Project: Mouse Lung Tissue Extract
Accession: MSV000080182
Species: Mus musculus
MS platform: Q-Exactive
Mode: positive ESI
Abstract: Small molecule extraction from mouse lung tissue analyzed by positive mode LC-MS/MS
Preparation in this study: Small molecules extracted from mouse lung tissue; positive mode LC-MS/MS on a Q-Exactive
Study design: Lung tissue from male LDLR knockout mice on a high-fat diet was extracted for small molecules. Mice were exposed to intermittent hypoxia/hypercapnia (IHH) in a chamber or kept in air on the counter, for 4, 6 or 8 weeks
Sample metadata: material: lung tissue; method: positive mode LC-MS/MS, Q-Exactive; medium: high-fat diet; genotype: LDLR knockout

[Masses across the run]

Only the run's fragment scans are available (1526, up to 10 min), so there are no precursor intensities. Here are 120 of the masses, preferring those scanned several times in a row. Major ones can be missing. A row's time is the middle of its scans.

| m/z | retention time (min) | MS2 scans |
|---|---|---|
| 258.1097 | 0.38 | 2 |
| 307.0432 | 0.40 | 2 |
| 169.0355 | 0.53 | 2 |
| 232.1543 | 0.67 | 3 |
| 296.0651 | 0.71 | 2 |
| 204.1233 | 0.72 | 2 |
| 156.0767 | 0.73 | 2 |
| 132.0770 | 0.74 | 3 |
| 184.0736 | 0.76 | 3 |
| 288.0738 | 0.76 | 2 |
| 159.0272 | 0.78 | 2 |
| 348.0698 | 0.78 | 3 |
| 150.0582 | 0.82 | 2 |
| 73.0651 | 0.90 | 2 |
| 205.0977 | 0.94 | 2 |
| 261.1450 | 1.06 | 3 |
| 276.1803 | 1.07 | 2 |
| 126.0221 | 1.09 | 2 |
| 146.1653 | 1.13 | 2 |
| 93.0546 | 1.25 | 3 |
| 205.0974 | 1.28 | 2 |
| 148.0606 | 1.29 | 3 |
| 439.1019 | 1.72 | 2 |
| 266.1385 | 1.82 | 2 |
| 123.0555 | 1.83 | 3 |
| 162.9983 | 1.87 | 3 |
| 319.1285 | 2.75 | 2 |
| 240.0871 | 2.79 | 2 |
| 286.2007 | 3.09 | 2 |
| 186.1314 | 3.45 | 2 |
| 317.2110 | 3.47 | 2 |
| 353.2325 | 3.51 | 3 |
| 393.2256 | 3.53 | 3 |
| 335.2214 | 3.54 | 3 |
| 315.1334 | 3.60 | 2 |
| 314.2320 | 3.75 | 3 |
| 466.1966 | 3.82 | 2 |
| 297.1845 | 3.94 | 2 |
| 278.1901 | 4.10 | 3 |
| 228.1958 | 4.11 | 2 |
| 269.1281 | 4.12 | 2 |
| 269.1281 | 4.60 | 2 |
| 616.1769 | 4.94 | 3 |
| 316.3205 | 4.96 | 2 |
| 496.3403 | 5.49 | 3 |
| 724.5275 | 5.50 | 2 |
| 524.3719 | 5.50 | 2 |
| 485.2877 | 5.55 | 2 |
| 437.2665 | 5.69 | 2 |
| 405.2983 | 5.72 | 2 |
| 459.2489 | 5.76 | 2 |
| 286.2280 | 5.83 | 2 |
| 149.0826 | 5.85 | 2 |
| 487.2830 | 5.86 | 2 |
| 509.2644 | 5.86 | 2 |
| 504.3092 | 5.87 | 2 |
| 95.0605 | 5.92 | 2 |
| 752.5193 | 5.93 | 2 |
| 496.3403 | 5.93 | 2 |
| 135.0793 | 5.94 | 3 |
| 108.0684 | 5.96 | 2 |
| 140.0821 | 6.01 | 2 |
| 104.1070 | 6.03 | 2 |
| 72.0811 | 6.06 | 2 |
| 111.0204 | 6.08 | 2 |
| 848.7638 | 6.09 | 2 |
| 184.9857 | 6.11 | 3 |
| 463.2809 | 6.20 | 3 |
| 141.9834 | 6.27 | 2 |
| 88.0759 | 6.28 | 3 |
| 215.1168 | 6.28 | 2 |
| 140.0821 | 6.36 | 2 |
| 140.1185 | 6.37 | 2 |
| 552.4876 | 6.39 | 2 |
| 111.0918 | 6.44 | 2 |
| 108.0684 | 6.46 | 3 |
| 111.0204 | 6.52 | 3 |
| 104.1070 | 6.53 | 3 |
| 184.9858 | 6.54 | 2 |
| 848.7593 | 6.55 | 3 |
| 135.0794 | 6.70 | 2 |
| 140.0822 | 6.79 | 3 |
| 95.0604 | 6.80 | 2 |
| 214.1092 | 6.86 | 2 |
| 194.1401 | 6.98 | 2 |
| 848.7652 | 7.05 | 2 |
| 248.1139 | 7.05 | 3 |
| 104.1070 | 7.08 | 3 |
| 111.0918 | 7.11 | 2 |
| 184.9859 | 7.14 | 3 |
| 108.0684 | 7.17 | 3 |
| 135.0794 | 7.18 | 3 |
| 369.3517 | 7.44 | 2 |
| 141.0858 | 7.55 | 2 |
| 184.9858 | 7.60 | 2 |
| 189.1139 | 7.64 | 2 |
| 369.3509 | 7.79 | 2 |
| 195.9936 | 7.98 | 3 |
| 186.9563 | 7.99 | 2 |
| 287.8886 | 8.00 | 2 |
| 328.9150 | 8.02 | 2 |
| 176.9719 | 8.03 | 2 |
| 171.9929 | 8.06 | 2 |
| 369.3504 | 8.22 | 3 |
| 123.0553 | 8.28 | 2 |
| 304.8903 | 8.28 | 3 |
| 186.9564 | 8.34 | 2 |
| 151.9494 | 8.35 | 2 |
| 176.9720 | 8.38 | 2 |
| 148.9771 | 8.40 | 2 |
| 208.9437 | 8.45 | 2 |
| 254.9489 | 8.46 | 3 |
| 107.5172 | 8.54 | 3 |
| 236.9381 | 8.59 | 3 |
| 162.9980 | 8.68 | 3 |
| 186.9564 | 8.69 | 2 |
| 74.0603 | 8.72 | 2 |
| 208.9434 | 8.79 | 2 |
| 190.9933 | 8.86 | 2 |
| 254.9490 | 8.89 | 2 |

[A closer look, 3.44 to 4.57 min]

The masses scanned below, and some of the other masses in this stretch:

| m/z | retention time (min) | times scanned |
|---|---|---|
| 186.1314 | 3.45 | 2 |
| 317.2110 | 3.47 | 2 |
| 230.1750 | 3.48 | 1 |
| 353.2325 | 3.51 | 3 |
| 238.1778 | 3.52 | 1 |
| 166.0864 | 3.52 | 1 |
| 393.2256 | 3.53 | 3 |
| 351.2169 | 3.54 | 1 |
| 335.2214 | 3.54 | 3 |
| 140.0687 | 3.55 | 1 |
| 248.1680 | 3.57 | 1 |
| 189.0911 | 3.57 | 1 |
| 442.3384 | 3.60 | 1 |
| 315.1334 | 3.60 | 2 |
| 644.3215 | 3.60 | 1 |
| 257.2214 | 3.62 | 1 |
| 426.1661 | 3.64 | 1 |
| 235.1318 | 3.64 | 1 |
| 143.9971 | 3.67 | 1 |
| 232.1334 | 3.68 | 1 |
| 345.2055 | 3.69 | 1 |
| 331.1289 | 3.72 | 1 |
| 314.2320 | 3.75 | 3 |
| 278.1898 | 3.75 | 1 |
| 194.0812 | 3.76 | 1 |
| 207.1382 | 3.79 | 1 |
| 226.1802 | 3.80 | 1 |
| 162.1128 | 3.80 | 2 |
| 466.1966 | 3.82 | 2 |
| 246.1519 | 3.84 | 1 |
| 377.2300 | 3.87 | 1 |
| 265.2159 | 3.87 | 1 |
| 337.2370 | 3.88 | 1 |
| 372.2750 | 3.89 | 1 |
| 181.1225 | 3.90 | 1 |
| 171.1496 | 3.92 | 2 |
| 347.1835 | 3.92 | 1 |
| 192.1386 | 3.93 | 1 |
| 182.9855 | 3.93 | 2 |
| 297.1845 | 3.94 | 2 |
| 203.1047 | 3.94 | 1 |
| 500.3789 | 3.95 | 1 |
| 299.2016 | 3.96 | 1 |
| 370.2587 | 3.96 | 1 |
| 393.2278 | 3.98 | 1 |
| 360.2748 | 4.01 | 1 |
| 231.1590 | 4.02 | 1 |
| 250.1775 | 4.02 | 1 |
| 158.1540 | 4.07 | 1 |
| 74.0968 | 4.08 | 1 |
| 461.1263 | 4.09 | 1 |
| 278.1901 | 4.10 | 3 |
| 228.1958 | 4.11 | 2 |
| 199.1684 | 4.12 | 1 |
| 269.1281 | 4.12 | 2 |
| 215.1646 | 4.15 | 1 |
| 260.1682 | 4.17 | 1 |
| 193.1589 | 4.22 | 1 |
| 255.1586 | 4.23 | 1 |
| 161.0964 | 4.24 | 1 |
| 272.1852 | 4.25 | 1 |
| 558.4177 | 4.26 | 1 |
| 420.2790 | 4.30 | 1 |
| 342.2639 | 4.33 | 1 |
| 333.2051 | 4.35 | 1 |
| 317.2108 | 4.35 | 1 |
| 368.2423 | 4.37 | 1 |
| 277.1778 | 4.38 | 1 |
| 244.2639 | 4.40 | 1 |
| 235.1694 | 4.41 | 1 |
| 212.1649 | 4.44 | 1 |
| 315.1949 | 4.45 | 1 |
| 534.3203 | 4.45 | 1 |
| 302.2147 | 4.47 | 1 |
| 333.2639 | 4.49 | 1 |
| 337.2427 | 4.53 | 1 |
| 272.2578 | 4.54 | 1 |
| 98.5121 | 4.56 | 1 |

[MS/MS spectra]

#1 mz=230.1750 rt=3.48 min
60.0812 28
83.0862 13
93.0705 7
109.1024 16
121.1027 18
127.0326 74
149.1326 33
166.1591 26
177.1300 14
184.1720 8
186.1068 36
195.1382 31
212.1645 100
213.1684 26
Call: Composition C12H24NO3+; not identified further.
Peaks:
  212.1645 C12H22NO2+ (loss of H2O)
  195.1382 C12H19O2+ (loss of H2O + NH3)
  166.1591 C11H20N+ (loss of CH2O2 + H2O)
  149.1326 C11H17+
  109.1024 C8H13+
  93.0705 C7H9+
  83.0862 C6H11+
  60.0812 C3H10N+

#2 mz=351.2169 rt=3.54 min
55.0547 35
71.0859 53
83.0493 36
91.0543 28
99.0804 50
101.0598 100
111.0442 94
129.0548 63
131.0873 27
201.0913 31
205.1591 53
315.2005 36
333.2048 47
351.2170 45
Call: Level 3: related to the [M+H-H2O]+ ion of 6,15-diketo-13,14-dihydroprostaglandinf1alpha, CCCCCC(=O)CCC1C(O)CC(O)C1CC(=O)CCCCC(=O)O, with -H2 (-2.0157 Da). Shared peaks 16, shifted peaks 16. Ion formula C20H31O5+. The link is tentative.
Peaks:
  351.2170 C20H31O5+ (precursor)
  333.2048 C20H29O4+ (loss of H2O)
  205.1591 C14H21O+
  129.0548 C6H9O3+
  111.0442 C6H7O2+
  101.0598 C5H9O2+
  99.0804 C6H11O+
  91.0543 C7H7+
  83.0493 C5H7O+
  71.0859 C5H11+
  55.0547 C4H7+

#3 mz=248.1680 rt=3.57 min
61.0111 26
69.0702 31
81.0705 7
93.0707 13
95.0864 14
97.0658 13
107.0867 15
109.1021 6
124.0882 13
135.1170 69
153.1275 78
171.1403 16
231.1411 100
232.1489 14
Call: Composition C12H26NO2S+; not identified further.
Peaks:
  231.1411 C12H23O2S+ (loss of NH3)
  153.1275 C10H17O+
  135.1170 C10H15+
  109.1021 C8H13+
  107.0867 C8H11+
  97.0658 C6H9O+
  95.0864 C7H11+
  93.0707 C7H9+
  81.0705 C6H9+
  69.0702 C5H9+
  61.0111 C2H5S+

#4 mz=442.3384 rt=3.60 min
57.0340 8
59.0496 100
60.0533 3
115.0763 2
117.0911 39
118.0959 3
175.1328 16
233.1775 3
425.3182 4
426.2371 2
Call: Likely PPG (7), CC(O)COC(C)COC(C)COC(C)COC(C)COC(C)COC(C)CO (C21H44O8, [M+NH4]+). Likely class: Organooxygen compounds.
Ranked candidates for C21H44O8 [M+NH4]+:
  PPG (7), CC(O)COC(C)COC(C)COC(C)COC(C)COC(C)COC(C)CO: 0.86
  CC(O)COCC(C)OCC(C)OCC(C)OCC(C)OCC(C)OCC(C)O: 0.03
  something else: 0.11
Peaks:
  175.1328 C9H19O3+
  117.0911 C6H13O2+
  59.0496 C3H7O+
  57.0340 C3H5O+

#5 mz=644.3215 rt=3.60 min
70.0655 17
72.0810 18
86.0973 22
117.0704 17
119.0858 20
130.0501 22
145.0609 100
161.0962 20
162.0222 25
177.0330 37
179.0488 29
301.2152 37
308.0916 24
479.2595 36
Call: Ion C30H50N3O10S+, likely [M+H]+ of C30H49N3O10S; structure open. Likely class: Carboxylic acids and derivatives.
Ranked candidates for C30H49N3O10S [M+H]+:
  CCCCCC=CCC(O)C(C=CC(O)CC=CCCCC(=O)O)SCC(NC(=O)CCC(N)C(=O)O)C(=O)NCC(=O)O: 0.42
  hepoxilin A3-C (14R), CCCCCC(O)C(C=CC(O)CC=CCC=CCCCC(=O)O)SCC(NC(=O)CCC(N)C(=O)O)C(=O)NCC(=O)O: 0.04
  S-(Prostaglanding A1)-glutathione, CCCCCC(O)C=CC1C(SCC(NC(=O)CCC(N)C(=O)O)C(=O)NCC(=O)O)CC(=O)C1CCCCCCC(=O)O: 0.04
  11,12-dihydro-(12R)-hydroxyleukotriene C4, CCCCCC=CCC(O)CC=CC=CC(SCC(NC(=O)CCC(N)C(=O)O)C(=O)NCC(=O)O)C(O)CCCC(=O)O: 0.04
  something else: 0.46
Peaks:
  162.0222 C5H8NO3S+
  161.0962 C11H13O+
  145.0609 C5H9N2O3+
  130.0501 C5H8NO3+
  119.0858 C9H11+
  117.0704 C9H9+
  86.0973 C5H12N+
  72.0810 C4H10N+
  70.0655 C4H8N+

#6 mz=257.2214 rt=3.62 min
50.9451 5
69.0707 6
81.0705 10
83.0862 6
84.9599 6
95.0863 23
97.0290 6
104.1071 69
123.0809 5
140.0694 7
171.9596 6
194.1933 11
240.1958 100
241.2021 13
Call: Composition C14H29N2O2+; not identified further.
Peaks:
  240.1958 C14H26NO2+ (loss of NH3)
  123.0809 C8H11O+
  104.1071 C5H14NO+
  97.0290 C5H5O2+
  95.0863 C7H11+
  83.0862 C6H11+
  81.0705 C6H9+
  69.0707 C5H9+

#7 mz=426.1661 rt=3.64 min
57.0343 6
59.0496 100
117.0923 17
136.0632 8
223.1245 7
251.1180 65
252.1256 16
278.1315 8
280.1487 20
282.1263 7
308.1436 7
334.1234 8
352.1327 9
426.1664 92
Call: Fragments with one fitting formula: 59.0496 C3H7O+, 57.0343 C3H5O+. Formula: undetermined. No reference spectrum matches.

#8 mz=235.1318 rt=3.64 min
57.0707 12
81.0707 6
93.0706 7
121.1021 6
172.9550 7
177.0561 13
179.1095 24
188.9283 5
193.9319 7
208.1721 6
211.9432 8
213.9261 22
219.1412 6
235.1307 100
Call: Best ion formula, uncertain: C12H20NaO3+. This ion alone may not settle the call.

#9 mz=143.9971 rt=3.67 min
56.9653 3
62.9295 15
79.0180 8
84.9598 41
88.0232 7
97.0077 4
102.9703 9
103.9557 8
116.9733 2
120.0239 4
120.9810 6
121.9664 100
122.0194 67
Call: Reads as inorganic or metal-containing ion. A better scan would help confirm this.

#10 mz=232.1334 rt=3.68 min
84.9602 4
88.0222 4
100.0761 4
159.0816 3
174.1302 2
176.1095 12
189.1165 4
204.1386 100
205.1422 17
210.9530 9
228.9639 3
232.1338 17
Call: Best ion formula, uncertain: C14H18NO2+. The call may need more than this one scan.
Peaks:
  232.1338 C14H18NO2+ (precursor)
  204.1386 C13H18NO+ (loss of CO)

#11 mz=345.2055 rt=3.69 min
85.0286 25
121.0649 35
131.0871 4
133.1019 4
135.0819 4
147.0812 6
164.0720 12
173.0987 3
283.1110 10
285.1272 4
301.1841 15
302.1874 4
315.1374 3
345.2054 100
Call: [M+H]+ of C21H28O4; a weak lead is 21-hydroxypregn-4-ene-3,11,20-trione, CC12CCC(=O)C=C1CCC1C2C(=O)CC2(C)C(C(=O)CO)CCC12 or something close to it. A better scan would help confirm this.
Ranked candidates for C21H28O4 [M+H]+:
  21-hydroxypregn-4-ene-3,11,20-trione, CC12CCC(=O)C=C1CCC1C2C(=O)CC2(C)C(C(=O)CO)CCC12: 0.34
  CC12C(=CC(=O)CC1O)CCC1C2=CCC2(C)C(C(=O)CO)CCC12: 0.10
  Anecortave, CC12CCC(=O)C=C1CCC1C2=CCC2(C)C1CCC2(O)C(=O)CO: 0.09
  CC12CC3OC34C(CCC3=CC(=O)CCC34C)C1CCC2C(=O)CO: 0.09
  18-Deoxyaldosterone, CC12CCC(=O)C=C1CCC1C2C2CC3(CO2)C(C(=O)CO)CCC13: 0.08
  something else: 0.30
Peaks:
  345.2054 C21H29O4+ (precursor)
  147.0812 C10H11O+
  133.1019 C10H13+
  121.0649 C8H9O+
  85.0286 C4H5O2+

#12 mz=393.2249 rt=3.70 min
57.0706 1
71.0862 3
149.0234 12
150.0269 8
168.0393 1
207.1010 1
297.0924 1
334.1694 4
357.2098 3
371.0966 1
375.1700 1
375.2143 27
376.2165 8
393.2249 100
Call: Best ion formula, uncertain: C20H34NaO6+. A better scan would help confirm this.
Peaks:
  393.2249 C20H34NaO6+ (precursor)
  375.2143 C20H32NaO5+ (loss of H2O)
  149.0234 C8H5O3+
  71.0862 C5H11+
  57.0706 C4H9+

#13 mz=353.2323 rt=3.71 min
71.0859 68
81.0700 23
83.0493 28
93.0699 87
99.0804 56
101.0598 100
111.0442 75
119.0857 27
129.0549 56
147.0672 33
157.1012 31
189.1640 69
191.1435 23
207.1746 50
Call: [M+H]+ of C20H32O5; a weak lead is PGI2, CCCCCC(O)C=CC1C(O)CC2OC(=CCCCC(=O)O)CC21 or something close to it.
Peaks:
  207.1746 C14H23O+
  191.1435 C13H19O+
  189.1640 C14H21+
  157.1012 C12H13+
  129.0549 C6H9O3+
  119.0857 C9H11+
  111.0442 C6H7O2+
  101.0598 C5H9O2+
  99.0804 C6H11O+
  93.0699 C7H9+
  83.0493 C5H7O+
  81.0700 C6H9+
  71.0859 C5H11+

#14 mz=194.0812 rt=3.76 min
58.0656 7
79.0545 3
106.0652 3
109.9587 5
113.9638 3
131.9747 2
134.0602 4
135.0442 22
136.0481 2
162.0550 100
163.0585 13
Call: Ion C10H12NO3+, likely [M+H]+ of C10H11NO3; structure open.
Peaks:
  162.0550 C9H8NO2+ (loss of CH4O)
  135.0442 C8H7O2+ (loss of C2H5NO)
  134.0602 C8H8NO+ (loss of C2H4O2)
  58.0656 C3H8N+

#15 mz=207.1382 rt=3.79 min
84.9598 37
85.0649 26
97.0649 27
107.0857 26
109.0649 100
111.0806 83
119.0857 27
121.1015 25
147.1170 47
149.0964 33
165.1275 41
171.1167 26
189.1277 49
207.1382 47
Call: Composition C13H19O2+; not identified further.
Peaks:
  207.1382 C13H19O2+ (precursor)
  189.1277 C13H17O+ (loss of H2O)
  171.1167 C13H15+ (loss of 2 H2O)
  165.1275 C11H17O+ (loss of C2H2O)
  149.0964 C10H13O+ (loss of C3H6O)
  147.1170 C11H15+ (loss of C2H4O2)
  121.1015 C9H13+ (loss of C4H6O2)
  119.0857 C9H11+ (loss of C4H8O2)
  111.0806 C7H11O+ (loss of C6H8O)
  109.0649 C7H9O+ (loss of C6H10O)
  107.0857 C8H11+
  97.0649 C6H9O+
  85.0649 C5H9O+

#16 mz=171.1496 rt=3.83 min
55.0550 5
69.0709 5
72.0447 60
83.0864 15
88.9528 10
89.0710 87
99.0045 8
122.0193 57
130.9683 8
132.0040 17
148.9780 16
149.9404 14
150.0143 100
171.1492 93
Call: Composition C9H19N2O+; not identified further. A better scan would help confirm this.

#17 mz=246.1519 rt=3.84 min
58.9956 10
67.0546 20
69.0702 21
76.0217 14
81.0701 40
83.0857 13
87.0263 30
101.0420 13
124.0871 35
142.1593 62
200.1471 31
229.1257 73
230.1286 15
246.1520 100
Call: Tentatively 2-octyl-1,3-thiazolidine-4-carboxylic acid, CCCCCCCCC1NC(C(=O)O)CS1 (C12H23NO2S, [M+H]+). Likely class: Carboxylic acids and derivatives.
Ranked candidates for C12H23NO2S [M+H]+:
  2-octyl-1,3-thiazolidine-4-carboxylic acid, CCCCCCCCC1NC(C(=O)O)CS1: 0.69
  something else: 0.31
Peaks:
  246.1520 C12H24NO2S+ (precursor)
  229.1257 C12H21O2S+ (loss of NH3)
  200.1471 C11H22NS+ (loss of CH2O2)
  142.1593 C9H20N+
  101.0420 C5H9S+
  87.0263 C4H7S+
  83.0857 C6H11+
  81.0701 C6H9+
  76.0217 C2H6NS+
  69.0702 C5H9+
  67.0546 C5H7+
  58.9956 C2H3S+

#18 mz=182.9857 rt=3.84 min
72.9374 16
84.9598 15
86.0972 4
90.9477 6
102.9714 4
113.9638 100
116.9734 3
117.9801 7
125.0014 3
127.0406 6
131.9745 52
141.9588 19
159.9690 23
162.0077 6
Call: Reads as inorganic or metal-containing ion.

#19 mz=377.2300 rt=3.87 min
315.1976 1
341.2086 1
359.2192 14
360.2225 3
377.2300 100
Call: Tentatively dinoprost, CCCCCC(O)C=CC1C(O)CC(O)C1CC=CCCCC(=O)O (C20H34O5, [M+Na]+). Likely class: Fatty Acyls.
Ranked candidates for C20H34O5 [M+Na]+:
  dinoprost, CCCCCC(O)C=CC1C(O)CC(O)C1CC=CCCCC(=O)O: 0.68
  5-F2c-IsoP, CCCCCC=CCC1C(O)CC(O)C1C=CC(O)CCCC(=O)O: 0.05
  CCCCCC1C(=O)CC(O)C1C=CC(O)CCCCCCC(=O)O: 0.04
  CCC(O)C=CC1C(O)CC(O)C1CC=CCCCCCCC(=O)O: 0.04
  something else: 0.19
Peaks:
  377.2300 C20H34NaO5+ (precursor)
  359.2192 C20H32NaO4+ (loss of H2O)

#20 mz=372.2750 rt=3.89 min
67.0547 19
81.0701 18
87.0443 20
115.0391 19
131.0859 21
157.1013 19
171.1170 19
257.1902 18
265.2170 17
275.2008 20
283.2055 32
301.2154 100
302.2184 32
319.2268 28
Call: Elutes with scan 19, and together they fit one molecule, C20H34O5, as [M+Na]+ there and [M+NH4]+ here. [M+NH4]+ of C20H34O5; a weak lead is dinoprost, CCCCCC(O)C=CC1C(O)CC(O)C1CC=CCCCC(=O)O or something close to it. Likely class: Fatty Acyls.
Ranked candidates for C20H34O5 [M+NH4]+:
  dinoprost, CCCCCC(O)C=CC1C(O)CC(O)C1CC=CCCCC(=O)O: 0.43
  5-F2c-IsoP, CCCCCC=CCC1C(O)CC(O)C1C=CC(O)CCCC(=O)O: 0.07
  CCCCCC=CC(O)C1C(O)CC(O)C1CC=CCCCC(=O)O: 0.06
  CCCCCC(O)C=CC1C(O)CC2OC(CCCC(=O)O)CCC21: 0.05
  something else: 0.39
Peaks:
  319.2268 C20H31O3+ (loss of 2 H2O + NH3)
  301.2154 C20H29O2+
  283.2055 C20H27O+
  275.2008 C18H27O2+
  265.2170 C17H29O2+
  257.1902 C18H25O+
  171.1170 C13H15+
  157.1013 C12H13+
  131.0859 C10H11+
  115.0391 C5H7O3+
  87.0443 C4H7O2+
  81.0701 C6H9+
  67.0547 C5H7+

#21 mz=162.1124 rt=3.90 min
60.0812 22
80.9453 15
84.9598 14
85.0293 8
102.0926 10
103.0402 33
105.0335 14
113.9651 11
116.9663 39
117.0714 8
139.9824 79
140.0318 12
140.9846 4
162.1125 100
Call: Composition C7H16NO3+; not identified further. Some main peaks are unassigned, so the spectrum may be mixed.

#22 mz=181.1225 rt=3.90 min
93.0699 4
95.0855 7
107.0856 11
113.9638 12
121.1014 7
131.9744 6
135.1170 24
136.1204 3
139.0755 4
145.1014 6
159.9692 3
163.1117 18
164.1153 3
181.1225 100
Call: Likely Dihydroactinidiolide, CC1(C)CCCC2(C)OC(=O)C=C12 (C11H16O2, [M+H]+). Likely class: Benzofurans.
Ranked candidates for C11H16O2 [M+H]+:
  Dihydroactinidiolide, CC1(C)CCCC2(C)OC(=O)C=C12: 0.81
  something else: 0.19
Peaks:
  181.1225 C11H17O2+ (precursor)
  163.1117 C11H15O+ (loss of H2O)
  145.1014 C11H13+ (loss of 2 H2O)
  139.0755 C8H11O2+ (loss of C3H6)
  135.1170 C10H15+ (loss of CH2O2)
  121.1014 C9H13+ (loss of C2H4O2)
  107.0856 C8H11+ (loss of C3H6O2)
  95.0855 C7H11+ (loss of C4H6O2)
  93.0699 C7H9+ (loss of C4H8O2)

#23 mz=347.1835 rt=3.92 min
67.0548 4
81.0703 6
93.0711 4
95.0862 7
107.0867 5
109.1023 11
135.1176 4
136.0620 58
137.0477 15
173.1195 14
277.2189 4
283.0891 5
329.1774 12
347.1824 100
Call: Fragments with one fitting formula: 135.1176 C10H15+, 109.1023 C8H13+, 107.0867 C8H11+, 95.0862 C7H11+, 81.0703 C6H9+, 67.0548 C5H7+. Formula: undetermined. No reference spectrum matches.

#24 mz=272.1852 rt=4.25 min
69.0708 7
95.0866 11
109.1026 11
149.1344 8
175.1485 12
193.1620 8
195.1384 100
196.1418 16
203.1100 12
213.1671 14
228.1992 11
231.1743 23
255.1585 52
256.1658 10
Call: Ion C14H26NO4+, likely [M+NH4]+ of C14H22O4; structure open.
Ranked candidates for C14H22O4 [M+NH4]+:
  CCC1(C(C)C)OC(=O)C(=C(C)OC(C)=O)C1C: 0.16
  CC(C)(C)CC(C)(C)C1=CC(=O)OC1CC(=O)O: 0.06
  CCC1(CC)OC(=O)C(=C(C)OC(C)=O)C1(C)C: 0.05
  something else: 0.73
Peaks:
  255.1585 C14H23O4+ (loss of NH3)
  195.1384 C12H19O2+ (loss of C2H7NO2)
  175.1485 C13H19+
  95.0866 C7H11+
  69.0708 C5H9+

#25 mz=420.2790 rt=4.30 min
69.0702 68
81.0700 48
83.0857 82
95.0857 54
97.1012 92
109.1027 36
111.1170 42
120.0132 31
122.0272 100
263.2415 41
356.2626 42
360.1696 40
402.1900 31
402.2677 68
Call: Ion C21H42NO5S+, likely [M+H]+ of C21H41NO5S; structure open.
Peaks:
  402.2677 C21H40NO4S+ (loss of H2O)
  356.2626 C20H38NO2S+ (loss of CH2O2 + H2O)
  122.0272 C3H8NO2S+
  111.1170 C8H15+
  97.1012 C7H13+
  95.0857 C7H11+
  83.0857 C6H11+
  81.0700 C6H9+
  69.0702 C5H9+

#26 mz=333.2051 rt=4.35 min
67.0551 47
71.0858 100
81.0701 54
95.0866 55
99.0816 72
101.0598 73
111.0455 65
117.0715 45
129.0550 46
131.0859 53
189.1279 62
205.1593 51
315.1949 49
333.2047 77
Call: Composition C20H29O4+; not identified further.
Peaks:
  333.2047 C20H29O4+ (precursor)
  315.1949 C20H27O3+ (loss of H2O)
  205.1593 C14H21O+
  189.1279 C13H17O+
  131.0859 C10H11+
  129.0550 C6H9O3+
  101.0598 C5H9O2+
  99.0816 C6H11O+
  95.0866 C7H11+
  81.0701 C6H9+
  71.0858 C5H11+
  67.0551 C5H7+

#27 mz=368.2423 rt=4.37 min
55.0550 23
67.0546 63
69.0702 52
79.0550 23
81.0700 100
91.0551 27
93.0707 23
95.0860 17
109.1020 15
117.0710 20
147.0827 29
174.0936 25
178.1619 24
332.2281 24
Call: Composition C20H34NO5+; not identified further.
Peaks:
  117.0710 C9H9+
  109.1020 C8H13+
  95.0860 C7H11+
  93.0707 C7H9+
  91.0551 C7H7+
  81.0700 C6H9+
  79.0550 C6H7+
  69.0702 C5H9+
  67.0546 C5H7+
  55.0550 C4H7+

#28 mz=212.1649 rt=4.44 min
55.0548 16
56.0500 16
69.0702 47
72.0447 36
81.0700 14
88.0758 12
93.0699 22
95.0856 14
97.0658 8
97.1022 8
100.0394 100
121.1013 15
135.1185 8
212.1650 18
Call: Composition C12H22NO2+; not identified further.
Peaks:
  212.1650 C12H22NO2+ (precursor)
  121.1013 C9H13+ (loss of C3H9NO2)
  100.0394 C4H6NO2+
  97.1022 C7H13+
  97.0658 C6H9O+
  95.0856 C7H11+
  93.0699 C7H9+
  88.0758 C4H10NO+
  81.0700 C6H9+
  72.0447 C3H6NO+
  69.0702 C5H9+
  56.0500 C3H6N+
  55.0548 C4H7+

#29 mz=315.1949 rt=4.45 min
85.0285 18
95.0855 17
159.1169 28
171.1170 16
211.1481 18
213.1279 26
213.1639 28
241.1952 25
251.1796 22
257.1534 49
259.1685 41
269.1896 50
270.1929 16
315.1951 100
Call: Composition C20H27O3+; not identified further.
Ranked candidates for C20H28O4 [M+H-H2O]+:
  Gibberellin A12, C=C1CC23CC1CCC2C1(C)CCCC(C)(C(=O)O)C1C3C(=O)O: 0.07
  CC(C)(O)c1ccc2c(c1)C(O)CC1C(C)(C(=O)O)CCCC21C: 0.04
  something else: 0.89
Peaks:
  315.1951 C20H27O3+ (precursor)
  269.1896 C19H25O+ (loss of CH2O2)
  259.1685 C17H23O2+ (loss of C3H4O)
  257.1534 C17H21O2+ (loss of C3H6O)
  251.1796 C19H23+ (loss of CH2O2 + H2O)
  241.1952 C18H25+ (loss of C2H2O3)
  213.1639 C16H21+
  213.1279 C15H17O+
  211.1481 C16H19+
  171.1170 C13H15+
  159.1169 C12H15+
  95.0855 C7H11+
  85.0285 C4H5O2+

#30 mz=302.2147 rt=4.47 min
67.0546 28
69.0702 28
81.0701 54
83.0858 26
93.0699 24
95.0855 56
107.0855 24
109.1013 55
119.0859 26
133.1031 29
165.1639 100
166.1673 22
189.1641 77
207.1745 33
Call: Best ion formula, uncertain: C16H32NO2S+.
Peaks:
  207.1745 C14H23O+
  189.1641 C14H21+
  165.1639 C12H21+
  119.0859 C9H11+
  109.1013 C8H13+
  107.0855 C8H11+
  95.0855 C7H11+
  93.0699 C7H9+
  83.0858 C6H11+
  81.0701 C6H9+
  69.0702 C5H9+
  67.0546 C5H7+

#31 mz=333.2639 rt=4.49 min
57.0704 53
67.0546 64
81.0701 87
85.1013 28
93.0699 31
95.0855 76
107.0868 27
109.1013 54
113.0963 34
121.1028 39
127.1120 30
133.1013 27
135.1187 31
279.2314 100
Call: Ion C18H37O5+, likely [M+H]+ of C18H36O5; structure open. Likely class: Fatty Acyls.
Ranked candidates for C18H36O5 [M+H]+:
  CCCCCC(O)C(O)CC(O)CCCCCCCCC(=O)O (in silico): 0.05
  9,10,13-trihydroxystearic acid, CCCCCC(O)CCC(O)C(O)CCCCCCCC(=O)O: 0.04
  9,12,13-trihydroxyoctadecanoic acid, CCCCCC(O)C(O)CCC(O)CCCCCCCC(=O)O (in silico): 0.03
  something else: 0.88
Peaks:
  279.2314 C18H31O2+ (loss of 3 H2O)
  133.1013 C10H13+
  127.1120 C8H15O+
  113.0963 C7H13O+
  109.1013 C8H13+
  95.0855 C7H11+
  93.0699 C7H9+
  85.1013 C6H13+
  81.0701 C6H9+
  67.0546 C5H7+
  57.0704 C4H9+

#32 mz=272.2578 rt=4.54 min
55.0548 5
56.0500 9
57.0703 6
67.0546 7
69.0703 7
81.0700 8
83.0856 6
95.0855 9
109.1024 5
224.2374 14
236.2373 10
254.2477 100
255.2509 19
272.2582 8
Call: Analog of SPB 17:1;O2; mass difference -14.0157, -CH2. 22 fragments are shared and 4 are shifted. So [M+H]+ of C16H33NO2. Probably one CH2 fewer (demethylated form or lower homolog); the site is not known. The link is tentative.
Peaks:
  272.2582 C16H34NO2+ (precursor)
  254.2477 C16H32NO+ (loss of H2O)
  236.2373 C16H30N+ (loss of 2 H2O)
  224.2374 C15H30N+ (loss of CH4O2)
  109.1024 C8H13+
  95.0855 C7H11+
  83.0856 C6H11+
  81.0700 C6H9+
  69.0703 C5H9+
  67.0546 C5H7+
  57.0703 C4H9+
  56.0500 C3H6N+
  55.0548 C4H7+

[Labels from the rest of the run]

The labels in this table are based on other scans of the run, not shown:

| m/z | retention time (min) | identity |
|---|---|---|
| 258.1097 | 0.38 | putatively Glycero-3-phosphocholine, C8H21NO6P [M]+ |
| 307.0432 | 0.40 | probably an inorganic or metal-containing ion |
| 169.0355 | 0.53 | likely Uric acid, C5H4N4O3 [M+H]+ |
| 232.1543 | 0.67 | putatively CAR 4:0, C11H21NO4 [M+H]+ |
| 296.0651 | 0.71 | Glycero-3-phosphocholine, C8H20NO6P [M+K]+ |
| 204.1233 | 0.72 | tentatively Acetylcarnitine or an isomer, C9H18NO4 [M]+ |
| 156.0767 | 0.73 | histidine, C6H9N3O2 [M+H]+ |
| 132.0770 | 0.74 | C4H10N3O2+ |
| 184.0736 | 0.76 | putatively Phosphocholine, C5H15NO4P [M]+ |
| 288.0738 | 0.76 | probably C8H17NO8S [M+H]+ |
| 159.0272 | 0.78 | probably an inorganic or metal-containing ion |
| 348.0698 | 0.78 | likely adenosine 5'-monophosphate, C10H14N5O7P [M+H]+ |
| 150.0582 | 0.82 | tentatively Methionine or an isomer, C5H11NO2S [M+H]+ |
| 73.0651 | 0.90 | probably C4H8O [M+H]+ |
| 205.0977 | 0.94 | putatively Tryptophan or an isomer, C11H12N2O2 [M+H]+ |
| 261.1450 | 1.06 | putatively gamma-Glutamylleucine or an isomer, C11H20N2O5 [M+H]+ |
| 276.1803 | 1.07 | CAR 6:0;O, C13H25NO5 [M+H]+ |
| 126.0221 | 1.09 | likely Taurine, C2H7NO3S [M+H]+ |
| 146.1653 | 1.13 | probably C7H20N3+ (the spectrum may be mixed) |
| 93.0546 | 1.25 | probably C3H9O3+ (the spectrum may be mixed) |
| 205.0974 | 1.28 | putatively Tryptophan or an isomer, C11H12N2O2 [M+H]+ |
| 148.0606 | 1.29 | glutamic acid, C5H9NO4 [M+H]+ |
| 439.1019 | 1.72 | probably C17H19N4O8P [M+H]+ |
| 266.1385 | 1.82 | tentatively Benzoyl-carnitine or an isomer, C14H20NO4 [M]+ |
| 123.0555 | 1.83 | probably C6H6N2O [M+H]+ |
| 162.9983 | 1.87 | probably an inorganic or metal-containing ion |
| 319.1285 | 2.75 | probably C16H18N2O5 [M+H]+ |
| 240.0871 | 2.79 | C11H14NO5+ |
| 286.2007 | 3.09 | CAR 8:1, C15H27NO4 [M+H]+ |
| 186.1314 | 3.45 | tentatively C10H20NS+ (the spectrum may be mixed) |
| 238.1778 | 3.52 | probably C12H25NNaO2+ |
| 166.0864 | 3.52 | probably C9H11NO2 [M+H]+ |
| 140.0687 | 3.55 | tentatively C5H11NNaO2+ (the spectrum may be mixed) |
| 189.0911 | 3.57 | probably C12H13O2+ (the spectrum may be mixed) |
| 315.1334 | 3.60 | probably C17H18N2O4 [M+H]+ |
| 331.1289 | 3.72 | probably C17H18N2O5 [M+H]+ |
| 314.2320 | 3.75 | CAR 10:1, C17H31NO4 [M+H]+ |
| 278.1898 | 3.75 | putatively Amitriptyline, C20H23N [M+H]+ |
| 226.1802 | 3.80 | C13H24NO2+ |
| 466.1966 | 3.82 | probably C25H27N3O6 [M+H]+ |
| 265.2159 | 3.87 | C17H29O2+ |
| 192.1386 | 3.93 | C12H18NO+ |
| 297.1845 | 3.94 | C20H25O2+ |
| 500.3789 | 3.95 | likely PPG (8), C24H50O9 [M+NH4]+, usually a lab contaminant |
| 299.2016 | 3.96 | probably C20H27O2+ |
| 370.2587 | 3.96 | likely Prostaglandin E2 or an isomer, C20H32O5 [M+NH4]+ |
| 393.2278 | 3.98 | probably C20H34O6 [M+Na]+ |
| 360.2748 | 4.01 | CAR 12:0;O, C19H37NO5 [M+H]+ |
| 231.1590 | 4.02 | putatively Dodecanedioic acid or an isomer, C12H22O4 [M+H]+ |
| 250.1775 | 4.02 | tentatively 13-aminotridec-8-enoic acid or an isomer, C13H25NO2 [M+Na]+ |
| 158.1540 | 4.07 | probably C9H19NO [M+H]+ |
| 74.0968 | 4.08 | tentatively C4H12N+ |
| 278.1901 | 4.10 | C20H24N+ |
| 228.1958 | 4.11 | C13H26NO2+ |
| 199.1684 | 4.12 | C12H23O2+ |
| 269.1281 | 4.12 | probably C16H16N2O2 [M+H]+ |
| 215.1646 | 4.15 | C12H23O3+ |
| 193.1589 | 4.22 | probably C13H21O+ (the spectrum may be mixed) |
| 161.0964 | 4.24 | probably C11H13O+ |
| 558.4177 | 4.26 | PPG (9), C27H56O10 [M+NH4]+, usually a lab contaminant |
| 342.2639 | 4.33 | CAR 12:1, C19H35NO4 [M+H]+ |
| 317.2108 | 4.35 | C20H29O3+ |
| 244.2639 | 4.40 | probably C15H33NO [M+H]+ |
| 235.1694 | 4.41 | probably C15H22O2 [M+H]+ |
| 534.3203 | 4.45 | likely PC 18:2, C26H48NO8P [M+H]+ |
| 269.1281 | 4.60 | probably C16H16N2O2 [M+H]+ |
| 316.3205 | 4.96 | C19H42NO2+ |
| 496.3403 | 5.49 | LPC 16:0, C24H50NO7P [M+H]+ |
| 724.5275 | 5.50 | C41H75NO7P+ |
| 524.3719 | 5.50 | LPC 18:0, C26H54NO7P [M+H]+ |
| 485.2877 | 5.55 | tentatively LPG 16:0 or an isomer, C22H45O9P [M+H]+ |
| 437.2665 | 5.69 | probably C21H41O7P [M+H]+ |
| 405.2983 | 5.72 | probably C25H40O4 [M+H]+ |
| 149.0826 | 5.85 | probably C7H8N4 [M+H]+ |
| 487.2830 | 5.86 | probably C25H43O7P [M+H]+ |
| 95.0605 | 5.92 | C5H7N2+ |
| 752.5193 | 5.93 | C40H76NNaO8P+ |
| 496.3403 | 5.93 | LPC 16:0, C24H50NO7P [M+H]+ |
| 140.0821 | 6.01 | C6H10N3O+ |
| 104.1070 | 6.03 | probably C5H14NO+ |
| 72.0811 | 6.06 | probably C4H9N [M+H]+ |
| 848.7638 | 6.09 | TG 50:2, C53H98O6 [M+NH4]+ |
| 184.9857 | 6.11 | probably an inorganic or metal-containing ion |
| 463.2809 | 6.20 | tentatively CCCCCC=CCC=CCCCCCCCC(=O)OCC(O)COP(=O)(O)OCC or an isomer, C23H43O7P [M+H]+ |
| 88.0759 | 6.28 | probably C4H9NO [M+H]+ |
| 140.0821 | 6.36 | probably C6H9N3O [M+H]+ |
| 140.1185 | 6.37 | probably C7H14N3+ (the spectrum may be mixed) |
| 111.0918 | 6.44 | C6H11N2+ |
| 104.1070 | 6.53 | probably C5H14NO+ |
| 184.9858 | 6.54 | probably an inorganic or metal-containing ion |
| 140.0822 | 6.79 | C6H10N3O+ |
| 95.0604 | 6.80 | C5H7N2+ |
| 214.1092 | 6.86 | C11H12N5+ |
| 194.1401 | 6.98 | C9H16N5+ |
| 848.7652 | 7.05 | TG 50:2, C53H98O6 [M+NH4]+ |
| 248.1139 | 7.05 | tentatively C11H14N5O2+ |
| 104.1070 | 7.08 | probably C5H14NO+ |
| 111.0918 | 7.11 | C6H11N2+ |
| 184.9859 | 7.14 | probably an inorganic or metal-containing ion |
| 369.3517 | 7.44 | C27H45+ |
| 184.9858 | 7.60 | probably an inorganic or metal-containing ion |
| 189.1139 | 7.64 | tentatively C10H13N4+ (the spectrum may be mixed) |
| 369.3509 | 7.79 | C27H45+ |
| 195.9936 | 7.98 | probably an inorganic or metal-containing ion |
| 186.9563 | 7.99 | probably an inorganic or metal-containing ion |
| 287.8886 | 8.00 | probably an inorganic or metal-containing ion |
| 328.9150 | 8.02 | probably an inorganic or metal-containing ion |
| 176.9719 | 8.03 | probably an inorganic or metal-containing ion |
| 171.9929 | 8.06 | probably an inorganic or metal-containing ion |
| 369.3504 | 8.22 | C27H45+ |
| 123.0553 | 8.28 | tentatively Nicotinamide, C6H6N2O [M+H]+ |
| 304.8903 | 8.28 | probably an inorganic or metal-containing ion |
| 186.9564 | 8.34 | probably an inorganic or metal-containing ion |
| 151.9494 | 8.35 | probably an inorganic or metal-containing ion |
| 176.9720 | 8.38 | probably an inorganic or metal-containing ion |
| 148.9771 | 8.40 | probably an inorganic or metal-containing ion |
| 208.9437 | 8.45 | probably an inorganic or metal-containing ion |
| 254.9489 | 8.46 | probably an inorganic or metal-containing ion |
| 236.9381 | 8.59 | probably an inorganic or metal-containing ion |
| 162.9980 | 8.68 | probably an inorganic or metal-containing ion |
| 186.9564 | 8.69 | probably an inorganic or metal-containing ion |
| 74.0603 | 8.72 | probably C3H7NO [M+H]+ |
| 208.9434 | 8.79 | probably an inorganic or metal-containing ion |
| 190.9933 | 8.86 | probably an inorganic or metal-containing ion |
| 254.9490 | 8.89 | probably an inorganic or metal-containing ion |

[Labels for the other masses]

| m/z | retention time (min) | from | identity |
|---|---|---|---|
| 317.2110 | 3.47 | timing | probably [M+H-2H2O]+ of the molecule that gives 353.2325 (tentatively PGI2 or an isomer) |
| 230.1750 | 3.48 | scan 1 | C12H24NO3+ |
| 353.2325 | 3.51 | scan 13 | tentatively PGI2 or an isomer, C20H32O5 [M+H]+ |
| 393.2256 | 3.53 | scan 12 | tentatively C20H34NaO6+ |
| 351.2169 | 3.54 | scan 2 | C20H31O5+ |
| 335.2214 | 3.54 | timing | probably [M+H-H2O]+ of the molecule that gives 353.2325 (tentatively PGI2 or an isomer) |
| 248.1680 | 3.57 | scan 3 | C12H26NO2S+ |
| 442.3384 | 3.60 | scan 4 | likely PPG (7), C21H44O8 [M+NH4]+, usually a lab contaminant |
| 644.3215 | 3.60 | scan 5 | probably C30H49N3O10S [M+H]+ |
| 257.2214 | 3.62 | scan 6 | C14H29N2O2+ |
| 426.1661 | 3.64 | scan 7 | unassigned |
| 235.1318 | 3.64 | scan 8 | tentatively C12H20NaO3+ |
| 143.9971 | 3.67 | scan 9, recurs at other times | probably an inorganic or metal-containing ion (perhaps background, or a peak's tail) |
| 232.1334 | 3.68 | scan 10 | tentatively C14H18NO2+ |
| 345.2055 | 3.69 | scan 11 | tentatively 21-hydroxypregn-4-ene-3,11,20-trione or an isomer, C21H28O4 [M+H]+ |
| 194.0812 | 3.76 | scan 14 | probably C10H11NO3 [M+H]+ |
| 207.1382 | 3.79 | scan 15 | C13H19O2+ |
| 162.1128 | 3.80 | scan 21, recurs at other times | probably C7H16NO3+ (the spectrum may be mixed) (perhaps background, or a peak's tail) |
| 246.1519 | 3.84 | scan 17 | tentatively 2-octyl-1,3-thiazolidine-4-carboxylic acid, C12H23NO2S [M+H]+ |
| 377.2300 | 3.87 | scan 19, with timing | probably [M+Na]+ of the molecule that gives 372.2750 (tentatively dinoprost or an isomer) |
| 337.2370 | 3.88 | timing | probably [M+H-H2O]+ of the molecule that gives 372.2750 (tentatively dinoprost or an isomer) |
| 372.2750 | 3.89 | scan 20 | tentatively dinoprost or an isomer, C20H34O5 [M+NH4]+ |
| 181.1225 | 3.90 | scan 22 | likely Dihydroactinidiolide, C11H16O2 [M+H]+ |
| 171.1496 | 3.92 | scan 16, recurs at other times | probably C9H19N2O+ (perhaps background, or a peak's tail) |
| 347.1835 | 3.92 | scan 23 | unassigned |
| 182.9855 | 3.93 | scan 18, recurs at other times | probably an inorganic or metal-containing ion (perhaps background, or a peak's tail) |
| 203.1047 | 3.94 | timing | probably [M+Na]+ of the molecule that gives 181.1225 (likely Dihydroactinidiolide) |
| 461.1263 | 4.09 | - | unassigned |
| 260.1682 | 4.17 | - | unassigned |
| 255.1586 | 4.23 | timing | probably [M+H]+ of the molecule that gives 272.1852 (C14H22O4) |
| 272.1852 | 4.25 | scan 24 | probably C14H22O4 [M+NH4]+ |
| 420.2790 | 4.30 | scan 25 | probably C21H41NO5S [M+H]+ |
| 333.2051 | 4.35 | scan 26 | C20H29O4+ |
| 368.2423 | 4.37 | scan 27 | C20H34NO5+ |
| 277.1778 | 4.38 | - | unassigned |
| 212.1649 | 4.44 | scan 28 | C12H22NO2+ |
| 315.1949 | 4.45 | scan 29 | C20H27O3+ |
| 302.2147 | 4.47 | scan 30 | tentatively C16H32NO2S+ |
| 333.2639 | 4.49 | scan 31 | probably C18H36O5 [M+H]+ |
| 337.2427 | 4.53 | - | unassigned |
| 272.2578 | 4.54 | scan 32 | probably C16H33NO2 [M+H]+ |
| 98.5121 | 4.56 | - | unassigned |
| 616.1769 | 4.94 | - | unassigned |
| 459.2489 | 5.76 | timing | probably [M+Na]+ of the molecule that gives 437.2665 (C21H41O7P) |
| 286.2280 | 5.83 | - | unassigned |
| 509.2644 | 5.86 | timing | probably [M+Na]+ of the molecule that gives 487.2830 (C25H43O7P) |
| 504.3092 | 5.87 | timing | probably [M+NH4]+ of the molecule that gives 487.2830 (C25H43O7P) |
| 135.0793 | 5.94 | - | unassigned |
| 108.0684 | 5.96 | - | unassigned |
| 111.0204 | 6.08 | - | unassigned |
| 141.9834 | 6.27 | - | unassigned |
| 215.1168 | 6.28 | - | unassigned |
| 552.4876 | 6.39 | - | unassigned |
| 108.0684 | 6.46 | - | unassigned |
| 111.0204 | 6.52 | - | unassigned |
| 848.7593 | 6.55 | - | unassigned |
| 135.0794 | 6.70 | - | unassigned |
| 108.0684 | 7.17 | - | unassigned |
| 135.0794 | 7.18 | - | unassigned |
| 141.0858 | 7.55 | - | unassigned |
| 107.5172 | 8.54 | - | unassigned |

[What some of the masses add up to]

- At 3.51 min, 3 masses probably come from one molecule, tentatively PGI2 or an isomer (C20H32O5): 353.2325 [M+H]+, 335.2214 [M+H-H2O]+ and 317.2110 [M+H-2H2O]+.
- At 3.89 min, 3 masses probably come from one molecule, tentatively dinoprost or an isomer (C20H34O5): 372.2750 [M+NH4]+, 377.2300 [M+Na]+ and 337.2370 [M+H-H2O]+.
- At 3.90 min, 2 masses probably come from one molecule, likely Dihydroactinidiolide (C11H16O2): 181.1225 [M+H]+ and 203.1047 [M+Na]+.
- At 4.25 min, 2 masses probably come from one molecule, C14H22O4: 272.1852 [M+NH4]+ and 255.1586 [M+H]+.
- At 5.69 min, 2 masses probably come from one molecule, C21H41O7P: 437.2665 [M+H]+ and 459.2489 [M+Na]+.
- At 5.86 min, 3 masses probably come from one molecule, C25H43O7P: 487.2830 [M+H]+, 509.2644 [M+Na]+ and 504.3092 [M+NH4]+.